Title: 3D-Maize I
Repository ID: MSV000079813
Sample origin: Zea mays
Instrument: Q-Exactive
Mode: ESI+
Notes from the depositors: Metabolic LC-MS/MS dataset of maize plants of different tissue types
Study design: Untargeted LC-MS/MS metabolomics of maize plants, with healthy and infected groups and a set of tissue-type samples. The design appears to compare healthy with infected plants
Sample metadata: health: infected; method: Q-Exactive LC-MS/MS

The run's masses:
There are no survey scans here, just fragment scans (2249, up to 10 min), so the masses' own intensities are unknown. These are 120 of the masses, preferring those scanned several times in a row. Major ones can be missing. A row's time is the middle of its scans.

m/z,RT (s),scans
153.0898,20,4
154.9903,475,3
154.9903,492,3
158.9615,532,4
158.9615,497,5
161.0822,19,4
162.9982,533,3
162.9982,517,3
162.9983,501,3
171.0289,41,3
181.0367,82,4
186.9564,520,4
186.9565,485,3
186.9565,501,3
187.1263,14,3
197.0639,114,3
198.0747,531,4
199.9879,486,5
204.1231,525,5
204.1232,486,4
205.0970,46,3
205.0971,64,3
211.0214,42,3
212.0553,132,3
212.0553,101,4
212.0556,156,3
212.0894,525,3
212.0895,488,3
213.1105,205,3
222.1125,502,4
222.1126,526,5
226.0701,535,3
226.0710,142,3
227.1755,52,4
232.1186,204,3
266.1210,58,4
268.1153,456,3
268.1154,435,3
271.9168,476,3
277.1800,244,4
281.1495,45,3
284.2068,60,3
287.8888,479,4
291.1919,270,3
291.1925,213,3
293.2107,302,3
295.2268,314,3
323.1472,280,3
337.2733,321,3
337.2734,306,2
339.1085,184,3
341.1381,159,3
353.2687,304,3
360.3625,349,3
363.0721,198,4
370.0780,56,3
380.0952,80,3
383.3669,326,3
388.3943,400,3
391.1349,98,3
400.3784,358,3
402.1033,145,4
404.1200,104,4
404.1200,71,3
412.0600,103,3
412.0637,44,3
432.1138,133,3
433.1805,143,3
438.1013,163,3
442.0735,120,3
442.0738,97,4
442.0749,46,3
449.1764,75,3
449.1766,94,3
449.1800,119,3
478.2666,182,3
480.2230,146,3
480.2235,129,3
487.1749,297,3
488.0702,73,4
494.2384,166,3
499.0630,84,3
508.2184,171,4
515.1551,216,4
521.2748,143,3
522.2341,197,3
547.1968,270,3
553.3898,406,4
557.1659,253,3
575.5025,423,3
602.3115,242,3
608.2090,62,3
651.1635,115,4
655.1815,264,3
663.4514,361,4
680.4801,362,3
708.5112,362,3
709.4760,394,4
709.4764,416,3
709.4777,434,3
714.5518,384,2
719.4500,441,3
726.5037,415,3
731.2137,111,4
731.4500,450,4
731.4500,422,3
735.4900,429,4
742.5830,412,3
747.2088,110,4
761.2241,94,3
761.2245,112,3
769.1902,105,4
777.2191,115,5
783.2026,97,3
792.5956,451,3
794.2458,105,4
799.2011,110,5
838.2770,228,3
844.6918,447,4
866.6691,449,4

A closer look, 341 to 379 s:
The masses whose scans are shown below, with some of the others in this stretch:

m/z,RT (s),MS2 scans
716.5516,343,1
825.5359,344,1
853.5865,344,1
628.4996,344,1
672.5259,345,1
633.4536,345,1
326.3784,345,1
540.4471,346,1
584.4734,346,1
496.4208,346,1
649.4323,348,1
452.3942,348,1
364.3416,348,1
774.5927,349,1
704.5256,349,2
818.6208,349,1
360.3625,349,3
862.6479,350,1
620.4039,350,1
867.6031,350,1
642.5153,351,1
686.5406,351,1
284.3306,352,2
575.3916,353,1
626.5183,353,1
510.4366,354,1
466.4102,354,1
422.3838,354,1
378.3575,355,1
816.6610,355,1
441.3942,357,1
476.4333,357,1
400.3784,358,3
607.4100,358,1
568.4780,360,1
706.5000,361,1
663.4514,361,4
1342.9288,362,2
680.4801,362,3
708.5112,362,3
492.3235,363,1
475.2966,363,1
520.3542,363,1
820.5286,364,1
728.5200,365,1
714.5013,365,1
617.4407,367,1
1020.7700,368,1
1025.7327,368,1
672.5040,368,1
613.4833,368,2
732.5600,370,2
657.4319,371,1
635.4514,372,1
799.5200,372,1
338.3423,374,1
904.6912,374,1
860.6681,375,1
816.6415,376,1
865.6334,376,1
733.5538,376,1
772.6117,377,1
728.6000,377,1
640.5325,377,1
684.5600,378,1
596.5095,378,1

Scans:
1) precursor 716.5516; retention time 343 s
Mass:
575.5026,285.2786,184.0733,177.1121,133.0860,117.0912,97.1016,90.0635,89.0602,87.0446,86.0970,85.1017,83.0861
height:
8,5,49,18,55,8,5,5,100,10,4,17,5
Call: Low-mass fragments fit 117.0912 C6H13O2+, 97.1016 C7H13+, 89.0602 C4H9O2+, 87.0446 C4H7O2+, 85.1017 C6H13+. Commonly read as 89.0602 (polyethylene glycol unit), though other structures fit.

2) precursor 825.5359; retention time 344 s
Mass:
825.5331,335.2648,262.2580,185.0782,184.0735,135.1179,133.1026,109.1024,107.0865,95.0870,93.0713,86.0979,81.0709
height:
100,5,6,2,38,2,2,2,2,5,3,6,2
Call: Low-mass fragments fit 107.0865 C8H11+, 81.0709 C6H9+.

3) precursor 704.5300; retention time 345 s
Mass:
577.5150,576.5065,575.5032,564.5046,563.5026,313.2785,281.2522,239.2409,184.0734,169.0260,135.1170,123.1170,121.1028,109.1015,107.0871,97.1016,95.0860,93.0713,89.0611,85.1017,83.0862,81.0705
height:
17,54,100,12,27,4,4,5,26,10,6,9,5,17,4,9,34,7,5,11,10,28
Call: Best ion formula, uncertain: C38H74NO10+. The call may need more than this one scan. Estimated probability 0.55.
Annotated peaks:
- m/z 575.5032 C37H67O4+
- m/z 135.1170 C10H15+
- m/z 123.1170 C9H15+
- m/z 109.1015 C8H13+
- m/z 97.1016 C7H13+
- m/z 95.0860 C7H11+
- m/z 85.1017 C6H13+
- m/z 83.0862 C6H11+
- m/z 81.0705 C6H9+

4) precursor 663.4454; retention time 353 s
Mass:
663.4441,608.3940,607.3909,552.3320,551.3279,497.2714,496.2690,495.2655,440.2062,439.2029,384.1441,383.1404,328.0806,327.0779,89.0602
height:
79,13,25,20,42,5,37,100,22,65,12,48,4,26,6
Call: The ion is C33H68KO10+. Another ion of the same compound would help confirm this. Much of the strong signal is not assigned to this ion.

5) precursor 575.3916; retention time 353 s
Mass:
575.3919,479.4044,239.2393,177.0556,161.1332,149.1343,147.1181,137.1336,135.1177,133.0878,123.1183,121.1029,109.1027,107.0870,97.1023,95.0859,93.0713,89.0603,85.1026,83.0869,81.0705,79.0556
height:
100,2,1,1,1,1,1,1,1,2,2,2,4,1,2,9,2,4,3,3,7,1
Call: The ion is C29H60KO8+. Another ion of the same compound would help confirm this.

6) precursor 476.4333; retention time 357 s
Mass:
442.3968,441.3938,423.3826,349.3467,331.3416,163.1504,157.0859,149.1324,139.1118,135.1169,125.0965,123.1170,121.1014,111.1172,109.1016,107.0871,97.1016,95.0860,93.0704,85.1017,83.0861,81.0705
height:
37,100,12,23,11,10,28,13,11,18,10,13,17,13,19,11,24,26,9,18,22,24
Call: Low-mass fragments fit 149.1324 C11H17+, 135.1169 C10H15+, 125.0965 C8H13O+, 123.1170 C9H15+, 121.1014 C9H13+, 111.1172 C8H15+, 109.1016 C8H13+, 97.1016 C7H13+, 95.0860 C7H11+, 93.0704 C7H9+, 85.1017 C6H13+, 83.0861 C6H11+, 81.0705 C6H9+.

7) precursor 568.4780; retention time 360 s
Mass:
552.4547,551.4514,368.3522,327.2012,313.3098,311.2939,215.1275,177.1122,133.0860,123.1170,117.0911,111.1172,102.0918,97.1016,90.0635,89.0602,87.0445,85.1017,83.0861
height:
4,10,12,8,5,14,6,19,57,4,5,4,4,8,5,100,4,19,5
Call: [M+NH4]+ of C30H62O8; a weak lead is CCCCCCCCCCCCCCCCOCCOCCOCCOCCOCCOCCOCCO or something close to it. Estimated probability 0.68. Likely class: Organooxygen compounds.
Annotated peaks:
- m/z 551.4514 C30H63O8+ loss of NH3
- m/z 327.2012 C14H31O8+
- m/z 123.1170 C9H15+
- m/z 117.0911 C6H13O2+
- m/z 111.1172 C8H15+
- m/z 97.1016 C7H13+
- m/z 87.0445 C4H7O2+
- m/z 85.1017 C6H13+
- m/z 83.0861 C6H11+

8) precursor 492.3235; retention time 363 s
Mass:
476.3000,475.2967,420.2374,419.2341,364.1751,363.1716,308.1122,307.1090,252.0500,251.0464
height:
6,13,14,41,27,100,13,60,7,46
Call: [M+NH4]+ of C28H43O4P; best candidate, uncertain: bis(2,4-ditert-butylphenyl) hydrogen phosphate, CC(C)(C)c1ccc(OP(=O)(O)Oc2ccc(C(C)(C)C)cc2C(C)(C)C)c(C(C)(C)C)c1. Estimated probability 0.64.
Structure candidates for C28H43O4P [M+NH4]+, most likely first:
- bis(2,4-ditert-butylphenyl) hydrogen phosphate, CC(C)(C)c1ccc(OP(=O)(O)Oc2ccc(C(C)(C)C)cc2C(C)(C)C)c(C(C)(C)C)c1 (64%)
- bis(2,6-ditert-butylphenyl) hydrogen phosphate, CC(C)(C)c1cccc(C(C)(C)C)c1OP(=O)(O)Oc1c(C(C)(C)C)cccc1C(C)(C)C (4%)
- bis(3,5-ditert-butylphenyl) hydrogen phosphate, CC(C)(C)c1cc(OP(=O)(O)Oc2cc(C(C)(C)C)cc(C(C)(C)C)c2)cc(C(C)(C)C)c1 (3%)
- none of these (29%)
Annotated peaks:
- m/z 475.2967 C28H44O4P+ loss of NH3
- m/z 419.2341 C24H36O4P+ loss of C4H11N
- m/z 363.1716 C20H28O4P+
- m/z 307.1090 C16H20O4P+
- m/z 251.0464 C12H12O4P+

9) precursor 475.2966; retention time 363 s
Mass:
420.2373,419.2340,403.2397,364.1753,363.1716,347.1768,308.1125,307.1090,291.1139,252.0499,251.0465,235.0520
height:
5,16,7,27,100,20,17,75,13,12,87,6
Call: Appears at about the same time as scan 8, and together they fit one molecule, C28H43O4P, as [M+NH4]+ there and [M+H]+ here. So this ion is probably C28H44O4P+.
Annotated peaks:
- m/z 419.2340 C24H36O4P+ loss of C4H8
- m/z 403.2397 C24H36O3P+ loss of C4H8O
- m/z 363.1716 C20H28O4P+
- m/z 347.1768 C20H28O3P+
- m/z 307.1090 C16H20O4P+
- m/z 251.0465 C12H12O4P+
- m/z 235.0520 C12H12O3P+

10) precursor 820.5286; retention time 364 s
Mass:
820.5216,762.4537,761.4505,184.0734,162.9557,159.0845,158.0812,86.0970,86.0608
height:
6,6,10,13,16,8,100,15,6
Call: Low-mass fragments fit 86.0970 C5H12N+, 86.0608 C4H8NO+.

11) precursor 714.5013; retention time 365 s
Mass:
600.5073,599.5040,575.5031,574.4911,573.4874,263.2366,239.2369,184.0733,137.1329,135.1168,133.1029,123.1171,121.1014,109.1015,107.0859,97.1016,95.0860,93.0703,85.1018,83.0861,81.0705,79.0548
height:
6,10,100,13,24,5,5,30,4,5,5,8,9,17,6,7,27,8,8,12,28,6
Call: Low-mass fragments fit 135.1168 C10H15+, 123.1171 C9H15+, 121.1014 C9H13+, 109.1015 C8H13+, 107.0859 C8H11+, 97.1016 C7H13+, 95.0860 C7H11+, 93.0703 C7H9+, 85.1018 C6H13+, 83.0861 C6H11+, 81.0705 C6H9+, 79.0548 C6H7+.

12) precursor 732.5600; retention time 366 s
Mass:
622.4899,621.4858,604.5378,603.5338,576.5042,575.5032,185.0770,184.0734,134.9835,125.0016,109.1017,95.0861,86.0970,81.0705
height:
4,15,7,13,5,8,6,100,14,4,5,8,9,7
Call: Low-mass fragments fit 95.0861 C7H11+, 86.0970 C5H12N+, 81.0705 C6H9+.

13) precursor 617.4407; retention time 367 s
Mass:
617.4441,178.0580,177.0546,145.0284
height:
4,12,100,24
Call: [M+H]+ of C37H60O7; a weak lead is COc1cc(C=CC(=O)OCC2COC(=O)CCCCCCCCCCCCCCCCCCCCCCCO2)ccc1O or something close to it. Estimated probability 0.51.
Structure candidates, most likely first:
- COc1cc(C=CC(=O)OCC2COC(=O)CCCCCCCCCCCCCCCCCCCCCCCO2)ccc1O as [M+H]+ (32%)
- COc1cc(C=CC(=O)OCCCCCCCCCCCCCCCCCCCCCCCC(=O)OCC(O)CO)ccc1O as [M+H-H2O]+ (9%)
- none of these (59%)
Annotated peaks:
- m/z 617.4441 C37H61O7+ (precursor)
- m/z 177.0546 C10H9O3+
- m/z 145.0284 C9H5O2+

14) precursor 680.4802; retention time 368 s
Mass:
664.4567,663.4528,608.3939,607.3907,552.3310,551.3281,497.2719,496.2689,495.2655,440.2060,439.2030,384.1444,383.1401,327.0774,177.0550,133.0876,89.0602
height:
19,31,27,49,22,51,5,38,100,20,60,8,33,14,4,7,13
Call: Likely Tris(2,4-di-tert-butylphenyl)phosphate, CC(C)(C)c1ccc(OP(=O)(Oc2ccc(C(C)(C)C)cc2C(C)(C)C)Oc2ccc(C(C)(C)C)cc2C(C)(C)C)c(C(C)(C)C)c1 (C42H63O4P, [M+NH4]+). Estimated probability 0.84. Likely class: Organic phosphoric acids and derivatives.
Structure candidates for C42H63O4P [M+NH4]+, most likely first:
- Tris(2,4-di-tert-butylphenyl)phosphate, CC(C)(C)c1ccc(OP(=O)(Oc2ccc(C(C)(C)C)cc2C(C)(C)C)Oc2ccc(C(C)(C)C)cc2C(C)(C)C)c(C(C)(C)C)c1 (84%)
- none of these (16%)
Annotated peaks:
- m/z 663.4528 C42H64O4P+ loss of NH3
- m/z 607.3907 C38H56O4P+ loss of C4H11N
- m/z 551.3281 C34H48O4P+
- m/z 495.2655 C30H40O4P+
- m/z 439.2030 C26H32O4P+

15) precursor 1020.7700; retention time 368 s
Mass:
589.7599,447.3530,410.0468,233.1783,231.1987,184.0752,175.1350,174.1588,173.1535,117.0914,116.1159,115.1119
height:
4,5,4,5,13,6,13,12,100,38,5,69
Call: Best ion formula, uncertain: C52H110NO17+. Estimated probability 0.64.
Structure candidates for C52H106O17 [M+NH4]+, most likely first:
- CCCCOCC(C)OCC(C)OCC(C)OCC(C)OCC(C)OCC(C)OCC(C)OCC(C)OCC(C)OCC(C)OCC(C)OCC(C)OCC(C)OCC(C)OCC(C)OCC(C)O (48%)
- none of these (52%)
Annotated peaks:
- m/z 231.1987 C16H25N+•
- m/z 173.1535 C10H21O2+
- m/z 117.0914 C6H13O2+
- m/z 115.1119 C7H15O+

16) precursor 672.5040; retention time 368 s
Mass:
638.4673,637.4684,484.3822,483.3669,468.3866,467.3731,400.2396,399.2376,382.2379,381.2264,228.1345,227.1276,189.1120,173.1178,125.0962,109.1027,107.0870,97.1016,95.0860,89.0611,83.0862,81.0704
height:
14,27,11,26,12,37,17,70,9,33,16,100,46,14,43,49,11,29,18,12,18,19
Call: Best ion formula, uncertain: C37H70NO9+.
Annotated peaks:
- m/z 638.4673 C36H64NO8+
- m/z 637.4684 C37H65O8+ loss of H2O + NH3
- m/z 467.3731 C28H51O5+
- m/z 399.2376 C21H35O7+
- m/z 227.1276 C12H19O4+
- m/z 189.1120 C9H17O4+
- m/z 173.1178 C9H17O3+
- m/z 125.0962 C8H13O+
- m/z 97.1016 C7H13+
- m/z 95.0860 C7H11+
- m/z 83.0862 C6H11+
- m/z 81.0704 C6H9+

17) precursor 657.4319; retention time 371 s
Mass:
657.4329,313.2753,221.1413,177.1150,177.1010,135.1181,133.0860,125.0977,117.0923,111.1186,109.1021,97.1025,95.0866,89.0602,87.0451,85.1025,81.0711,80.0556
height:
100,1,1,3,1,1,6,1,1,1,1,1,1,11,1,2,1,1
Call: Ion C37H62NaO8+, likely [M+Na]+ of C37H62O8; structure open. Another ion of the same compound would help confirm this. Estimated probability 0.78.
Annotated peaks:
- m/z 657.4329 C37H62NaO8+ (precursor)
- m/z 313.2753 C19H37O3+
- m/z 135.1181 C10H15+
- m/z 117.0923 C6H13O2+
- m/z 109.1021 C8H13+
- m/z 97.1025 C7H13+
- m/z 95.0866 C7H11+
- m/z 87.0451 C4H7O2+
- m/z 85.1025 C6H13+
- m/z 81.0711 C6H9+

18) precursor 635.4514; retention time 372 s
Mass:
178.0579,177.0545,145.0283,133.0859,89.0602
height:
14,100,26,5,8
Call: Comes out with scan 17, and the two masses fit one molecule, C37H62O8, as [M+Na]+ there and [M+H]+ here. [M+H]+ of C37H62O8; a weak lead is COc1cc(C=CC(=O)OCCCCCCCCCCCCCCCCCCCCCCCC(=O)OCC(O)CO)ccc1O or something close to it. Estimated probability 0.52. Likely class: Cinnamic acids and derivatives.
Structure candidates for C37H62O8 [M+H]+, most likely first:
- COc1cc(C=CC(=O)OCCCCCCCCCCCCCCCCCCCCCCCC(=O)OCC(O)CO)ccc1O (24%)
- COc1cc(C=CC(=O)OCC(O)COC(=O)CCCCCCCCCCCCCCCCCCCCCCCO)ccc1O (in silico) (3%)
- none of these (73%)
Annotated peaks:
- m/z 177.0545 C10H9O3+
- m/z 145.0283 C9H5O2+

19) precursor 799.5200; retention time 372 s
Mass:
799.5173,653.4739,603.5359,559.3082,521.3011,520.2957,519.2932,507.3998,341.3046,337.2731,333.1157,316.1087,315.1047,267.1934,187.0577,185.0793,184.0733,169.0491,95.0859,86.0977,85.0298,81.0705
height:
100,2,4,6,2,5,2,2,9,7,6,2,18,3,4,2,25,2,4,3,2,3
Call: Low-mass fragments fit 95.0859 C7H11+, 81.0705 C6H9+.

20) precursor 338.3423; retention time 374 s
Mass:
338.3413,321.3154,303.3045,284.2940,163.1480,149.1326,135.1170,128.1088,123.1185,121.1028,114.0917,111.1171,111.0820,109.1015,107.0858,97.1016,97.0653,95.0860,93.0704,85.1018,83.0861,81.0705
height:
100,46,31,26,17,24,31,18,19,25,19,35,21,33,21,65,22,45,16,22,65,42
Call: Ion C22H44NO+, likely [M+H]+ of C22H43NO; structure open. Estimated probability 0.97. Likely class: Fatty Acyls.
Annotated peaks:
- m/z 338.3413 C22H44NO+ (precursor)
- m/z 321.3154 C22H41O+ loss of NH3
- m/z 303.3045 C22H39+ loss of H2O + NH3
- m/z 163.1480 C12H19+
- m/z 149.1326 C11H17+
- m/z 135.1170 C10H15+
- m/z 114.0917 C6H12NO+
- m/z 111.1171 C8H15+
- m/z 109.1015 C8H13+
- m/z 107.0858 C8H11+
- m/z 97.1016 C7H13+
- m/z 97.0653 C6H9O+
- m/z 95.0860 C7H11+
- m/z 93.0704 C7H9+
- m/z 85.1018 C6H13+
- m/z 83.0861 C6H11+
- m/z 81.0705 C6H9+

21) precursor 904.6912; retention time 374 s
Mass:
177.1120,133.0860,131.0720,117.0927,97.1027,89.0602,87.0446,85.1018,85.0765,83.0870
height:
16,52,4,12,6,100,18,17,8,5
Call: Ion C46H98NO15+, likely [M+NH4]+ of C46H94O15; structure open. Estimated probability 0.88. Likely class: Organooxygen compounds.
Structure candidates for C46H94O15 [M+NH4]+, most likely first:
- CCCCCCCCCCCCCCCCCCOCCOCCOCCOCCOCCOCCOCCOCCOCCOCCOCCOCCOCCOCCO (48%)
- none of these (52%)
Annotated peaks:
- m/z 177.1120 C8H17O4+
- m/z 133.0860 C6H13O3+
- m/z 89.0602 C4H9O2+
- m/z 87.0446 C4H7O2+
- m/z 85.1018 C6H13+

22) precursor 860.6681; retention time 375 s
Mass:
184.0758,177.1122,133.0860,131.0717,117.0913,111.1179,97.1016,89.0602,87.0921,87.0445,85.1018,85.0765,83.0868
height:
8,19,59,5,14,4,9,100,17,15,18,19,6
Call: [M+NH4]+ of C44H90O14; a weak lead is CCCCCCCCCCCCCCCCCCOCCOCCOCCOCCOCCOCCOCCOCCOCCOCCOCCOCCOCCO or something close to it. Estimated probability 0.58. Likely class: Organooxygen compounds.
Annotated peaks:
- m/z 184.0758 C12H10NO+
- m/z 177.1122 C8H17O4+
- m/z 133.0860 C6H13O3+
- m/z 117.0913 C6H13O2+
- m/z 111.1179 C8H15+
- m/z 97.1016 C7H13+
- m/z 89.0602 C4H9O2+
- m/z 87.0445 C4H7O2+
- m/z 85.1018 C6H13+
- m/z 83.0868 C6H11+

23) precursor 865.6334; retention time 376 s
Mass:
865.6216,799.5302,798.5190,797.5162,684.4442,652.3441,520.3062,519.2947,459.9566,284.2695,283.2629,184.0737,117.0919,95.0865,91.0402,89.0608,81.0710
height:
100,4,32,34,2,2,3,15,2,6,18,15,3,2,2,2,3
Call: Low-mass fragments fit 117.0919 C6H13O2+, 95.0865 C7H11+.

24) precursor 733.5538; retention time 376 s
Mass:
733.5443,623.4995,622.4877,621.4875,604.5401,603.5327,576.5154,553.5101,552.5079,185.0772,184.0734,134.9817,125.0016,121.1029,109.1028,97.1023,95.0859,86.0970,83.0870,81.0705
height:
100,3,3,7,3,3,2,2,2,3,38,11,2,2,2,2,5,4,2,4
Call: Tentatively the lipid PE 35:1 (C40H78NO8P, [M+H]+). The selected precursor is its M+1 isotope peak. Estimated probability 0.66.

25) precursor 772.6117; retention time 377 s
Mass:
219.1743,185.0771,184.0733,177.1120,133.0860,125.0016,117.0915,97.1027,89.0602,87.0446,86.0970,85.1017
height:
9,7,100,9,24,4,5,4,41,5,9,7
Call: Low-mass fragments fit 117.0915 C6H13O2+, 89.0602 C4H9O2+, 86.0970 C5H12N+, 85.1017 C6H13+. Commonly read as 89.0602 (polyethylene glycol unit), though other structures fit.

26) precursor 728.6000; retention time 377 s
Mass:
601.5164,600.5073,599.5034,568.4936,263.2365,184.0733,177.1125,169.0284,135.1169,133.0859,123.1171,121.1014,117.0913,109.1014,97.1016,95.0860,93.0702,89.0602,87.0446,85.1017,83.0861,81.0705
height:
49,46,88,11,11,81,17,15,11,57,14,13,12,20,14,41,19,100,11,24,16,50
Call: Low-mass fragments fit 135.1169 C10H15+, 123.1171 C9H15+, 121.1014 C9H13+, 117.0913 C6H13O2+, 109.1014 C8H13+, 97.1016 C7H13+, 95.0860 C7H11+, 93.0702 C7H9+, 89.0602 C4H9O2+, 87.0446 C4H7O2+, 85.1017 C6H13+, 83.0861 C6H11+, 81.0705 C6H9+. Commonly read as 89.0602 (polyethylene glycol unit), though other structures fit.

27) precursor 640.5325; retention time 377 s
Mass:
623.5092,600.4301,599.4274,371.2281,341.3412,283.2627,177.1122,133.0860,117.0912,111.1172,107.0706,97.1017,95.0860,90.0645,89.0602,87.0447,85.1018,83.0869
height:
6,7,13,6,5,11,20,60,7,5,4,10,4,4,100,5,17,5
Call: [M+NH4]+ of C34H70O9; a weak lead is CCCCCCCCCCCCCCCCCCOCCOCCOCCOCCOCCOCCOCCOCCO or something close to it. Estimated probability 0.61.
Annotated peaks:
- m/z 623.5092 C34H71O9+ loss of NH3
- m/z 371.2281 C16H35O9+
- m/z 341.3412 C22H45O2+
- m/z 117.0912 C6H13O2+
- m/z 111.1172 C8H15+
- m/z 107.0706 C4H11O3+
- m/z 97.1017 C7H13+
- m/z 95.0860 C7H11+
- m/z 87.0447 C4H7O2+
- m/z 85.1018 C6H13+

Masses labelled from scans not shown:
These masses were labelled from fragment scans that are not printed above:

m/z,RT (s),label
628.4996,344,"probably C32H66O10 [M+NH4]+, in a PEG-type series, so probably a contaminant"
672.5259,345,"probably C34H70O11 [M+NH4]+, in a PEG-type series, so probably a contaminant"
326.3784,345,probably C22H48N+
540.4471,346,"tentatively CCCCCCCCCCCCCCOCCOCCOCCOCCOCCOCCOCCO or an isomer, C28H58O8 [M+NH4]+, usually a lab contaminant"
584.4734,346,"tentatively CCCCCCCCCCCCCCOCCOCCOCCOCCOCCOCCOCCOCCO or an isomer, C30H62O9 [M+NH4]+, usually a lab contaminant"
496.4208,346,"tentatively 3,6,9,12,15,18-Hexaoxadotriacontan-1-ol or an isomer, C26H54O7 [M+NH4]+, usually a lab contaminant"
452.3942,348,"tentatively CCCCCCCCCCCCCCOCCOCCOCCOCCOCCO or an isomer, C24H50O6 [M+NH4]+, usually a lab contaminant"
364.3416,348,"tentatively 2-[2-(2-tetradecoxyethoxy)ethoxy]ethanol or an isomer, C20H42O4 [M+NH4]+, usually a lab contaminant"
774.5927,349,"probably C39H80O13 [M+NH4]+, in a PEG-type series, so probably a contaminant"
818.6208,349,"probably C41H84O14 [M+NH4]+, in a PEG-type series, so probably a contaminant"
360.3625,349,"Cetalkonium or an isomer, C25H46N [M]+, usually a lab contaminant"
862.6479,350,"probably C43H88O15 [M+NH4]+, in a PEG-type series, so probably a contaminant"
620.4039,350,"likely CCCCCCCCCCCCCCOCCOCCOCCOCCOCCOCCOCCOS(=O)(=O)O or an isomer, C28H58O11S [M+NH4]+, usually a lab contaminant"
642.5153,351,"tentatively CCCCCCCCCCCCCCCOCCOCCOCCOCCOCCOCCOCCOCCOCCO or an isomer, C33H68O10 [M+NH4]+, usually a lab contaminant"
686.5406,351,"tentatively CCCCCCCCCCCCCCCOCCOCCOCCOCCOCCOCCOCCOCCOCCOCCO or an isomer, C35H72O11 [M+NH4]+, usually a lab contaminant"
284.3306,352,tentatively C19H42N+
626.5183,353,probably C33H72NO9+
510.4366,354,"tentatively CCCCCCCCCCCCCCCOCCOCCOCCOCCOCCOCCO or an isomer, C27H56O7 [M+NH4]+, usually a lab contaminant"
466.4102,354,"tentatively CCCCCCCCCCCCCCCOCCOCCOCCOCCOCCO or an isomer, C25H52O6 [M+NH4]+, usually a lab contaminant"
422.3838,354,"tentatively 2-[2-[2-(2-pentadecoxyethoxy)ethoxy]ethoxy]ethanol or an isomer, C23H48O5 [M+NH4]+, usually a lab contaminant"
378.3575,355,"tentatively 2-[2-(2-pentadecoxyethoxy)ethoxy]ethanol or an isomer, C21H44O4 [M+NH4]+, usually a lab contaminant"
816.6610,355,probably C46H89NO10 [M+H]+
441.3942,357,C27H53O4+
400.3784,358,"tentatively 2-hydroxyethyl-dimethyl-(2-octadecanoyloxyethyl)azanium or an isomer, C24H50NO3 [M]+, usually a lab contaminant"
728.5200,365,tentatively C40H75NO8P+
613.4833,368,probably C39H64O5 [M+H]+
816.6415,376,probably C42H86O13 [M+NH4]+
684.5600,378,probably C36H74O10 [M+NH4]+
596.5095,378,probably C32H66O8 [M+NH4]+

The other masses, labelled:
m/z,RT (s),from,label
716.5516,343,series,"probably a PEG-type polymer or detergent, one of a series with steps of C2H4O"
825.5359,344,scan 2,no label
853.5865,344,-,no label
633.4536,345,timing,"probably [M+Na]+ of the molecule that gives 628.4996 (C32H66O10), in a PEG-type series, so probably a contaminant"
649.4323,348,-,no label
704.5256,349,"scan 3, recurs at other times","tentatively C38H74NO10+ (perhaps background, or a peak's tail)"
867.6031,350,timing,"probably [M+Na]+ of the molecule that gives 862.6479 (C43H88O15), in a PEG-type series, so probably a contaminant"
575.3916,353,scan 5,probably C29H60KO8+
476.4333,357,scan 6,no label
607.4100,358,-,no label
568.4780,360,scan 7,"tentatively CCCCCCCCCCCCCCCCOCCOCCOCCOCCOCCOCCOCCO or an isomer, C30H62O8 [M+NH4]+, usually a lab contaminant"
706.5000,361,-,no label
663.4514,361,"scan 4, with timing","probably C33H68KO10+ (the spectrum may be mixed), though it may just be [M+H]+ of the molecule that gives 680.4801 (likely Tris(2,4-di-tert-butylphenyl)phosphate), usually a lab contaminant"
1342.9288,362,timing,"probably [2M+NH4]+ of the molecule that gives 680.4801 (likely Tris(2,4-di-tert-butylphenyl)phosphate), usually a lab contaminant"
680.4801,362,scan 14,"likely Tris(2,4-di-tert-butylphenyl)phosphate, C42H63O4P [M+NH4]+, usually a lab contaminant"
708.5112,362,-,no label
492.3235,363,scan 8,"tentatively bis(2,4-ditert-butylphenyl) hydrogen phosphate, C28H43O4P [M+NH4]+, usually a lab contaminant"
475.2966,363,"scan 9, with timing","probably [M+H]+ of the molecule that gives 492.3235 (C28H43O4P), usually a lab contaminant"
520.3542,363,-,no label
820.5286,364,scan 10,no label
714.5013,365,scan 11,no label
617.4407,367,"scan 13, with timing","tentatively COc1cc(C=CC(=O)OCC2COC(=O)CCCCCCCCCCCCCCCCCCCCCCCO2)ccc1O or an isomer, C37H60O7 [M+H]+, though it may just be [M+H-H2O]+ of the molecule that gives 635.4514 (C37H62O8)"
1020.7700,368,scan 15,tentatively C52H110NO17+
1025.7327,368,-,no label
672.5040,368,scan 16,tentatively C37H70NO9+
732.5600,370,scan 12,no label
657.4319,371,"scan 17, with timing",probably [M+Na]+ of the molecule that gives 635.4514 (C37H62O8)
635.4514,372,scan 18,"tentatively COc1cc(C=CC(=O)OCCCCCCCCCCCCCCCCCCCCCCCC(=O)OCC(O)CO)ccc1O or an isomer, C37H62O8 [M+H]+"
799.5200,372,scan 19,no label
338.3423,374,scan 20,probably C22H43NO [M+H]+
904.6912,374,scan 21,probably C46H94O15 [M+NH4]+
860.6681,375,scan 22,"tentatively CCCCCCCCCCCCCCCCCCOCCOCCOCCOCCOCCOCCOCCOCCOCCOCCOCCOCCOCCO or an isomer, C44H90O14 [M+NH4]+, usually a lab contaminant"
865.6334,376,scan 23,no label
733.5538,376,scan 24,perhaps an isotope peak of C40H79NO8P+
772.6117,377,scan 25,no label
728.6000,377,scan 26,no label
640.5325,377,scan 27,"tentatively CCCCCCCCCCCCCCCCCCOCCOCCOCCOCCOCCOCCOCCOCCO or an isomer, C34H70O9 [M+NH4]+, usually a lab contaminant"

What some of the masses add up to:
- At 344 s, 2 masses probably come from one molecule, C32H66O10, in a PEG-type series, so probably a contaminant: 628.4996 [M+NH4]+ and 633.4536 [M+Na]+.
- At 350 s, 2 masses probably come from one molecule, C43H88O15, in a PEG-type series, so probably a contaminant: 862.6479 [M+NH4]+ and 867.6031 [M+Na]+.
- At 362 s, 2 masses probably come from one molecule, likely Tris(2,4-di-tert-butylphenyl)phosphate (C42H63O4P), usually a lab contaminant: 680.4801 [M+NH4]+ and 1342.9288 [2M+NH4]+.
- At 363 s, 2 masses probably come from one molecule, tentatively bis(2,4-ditert-butylphenyl) hydrogen phosphate (C28H43O4P), usually a lab contaminant: 492.3235 [M+NH4]+ and 475.2966 [M+H]+.
- At 372 s, 2 masses probably come from one molecule, tentatively COc1cc(C=CC(=O)OCCCCCCCCCCCCCCCCCCCCCCCC(=O)OCC(O)CO)ccc1O or an isomer (C37H62O8): 635.4514 [M+H]+ and 657.4319 [M+Na]+.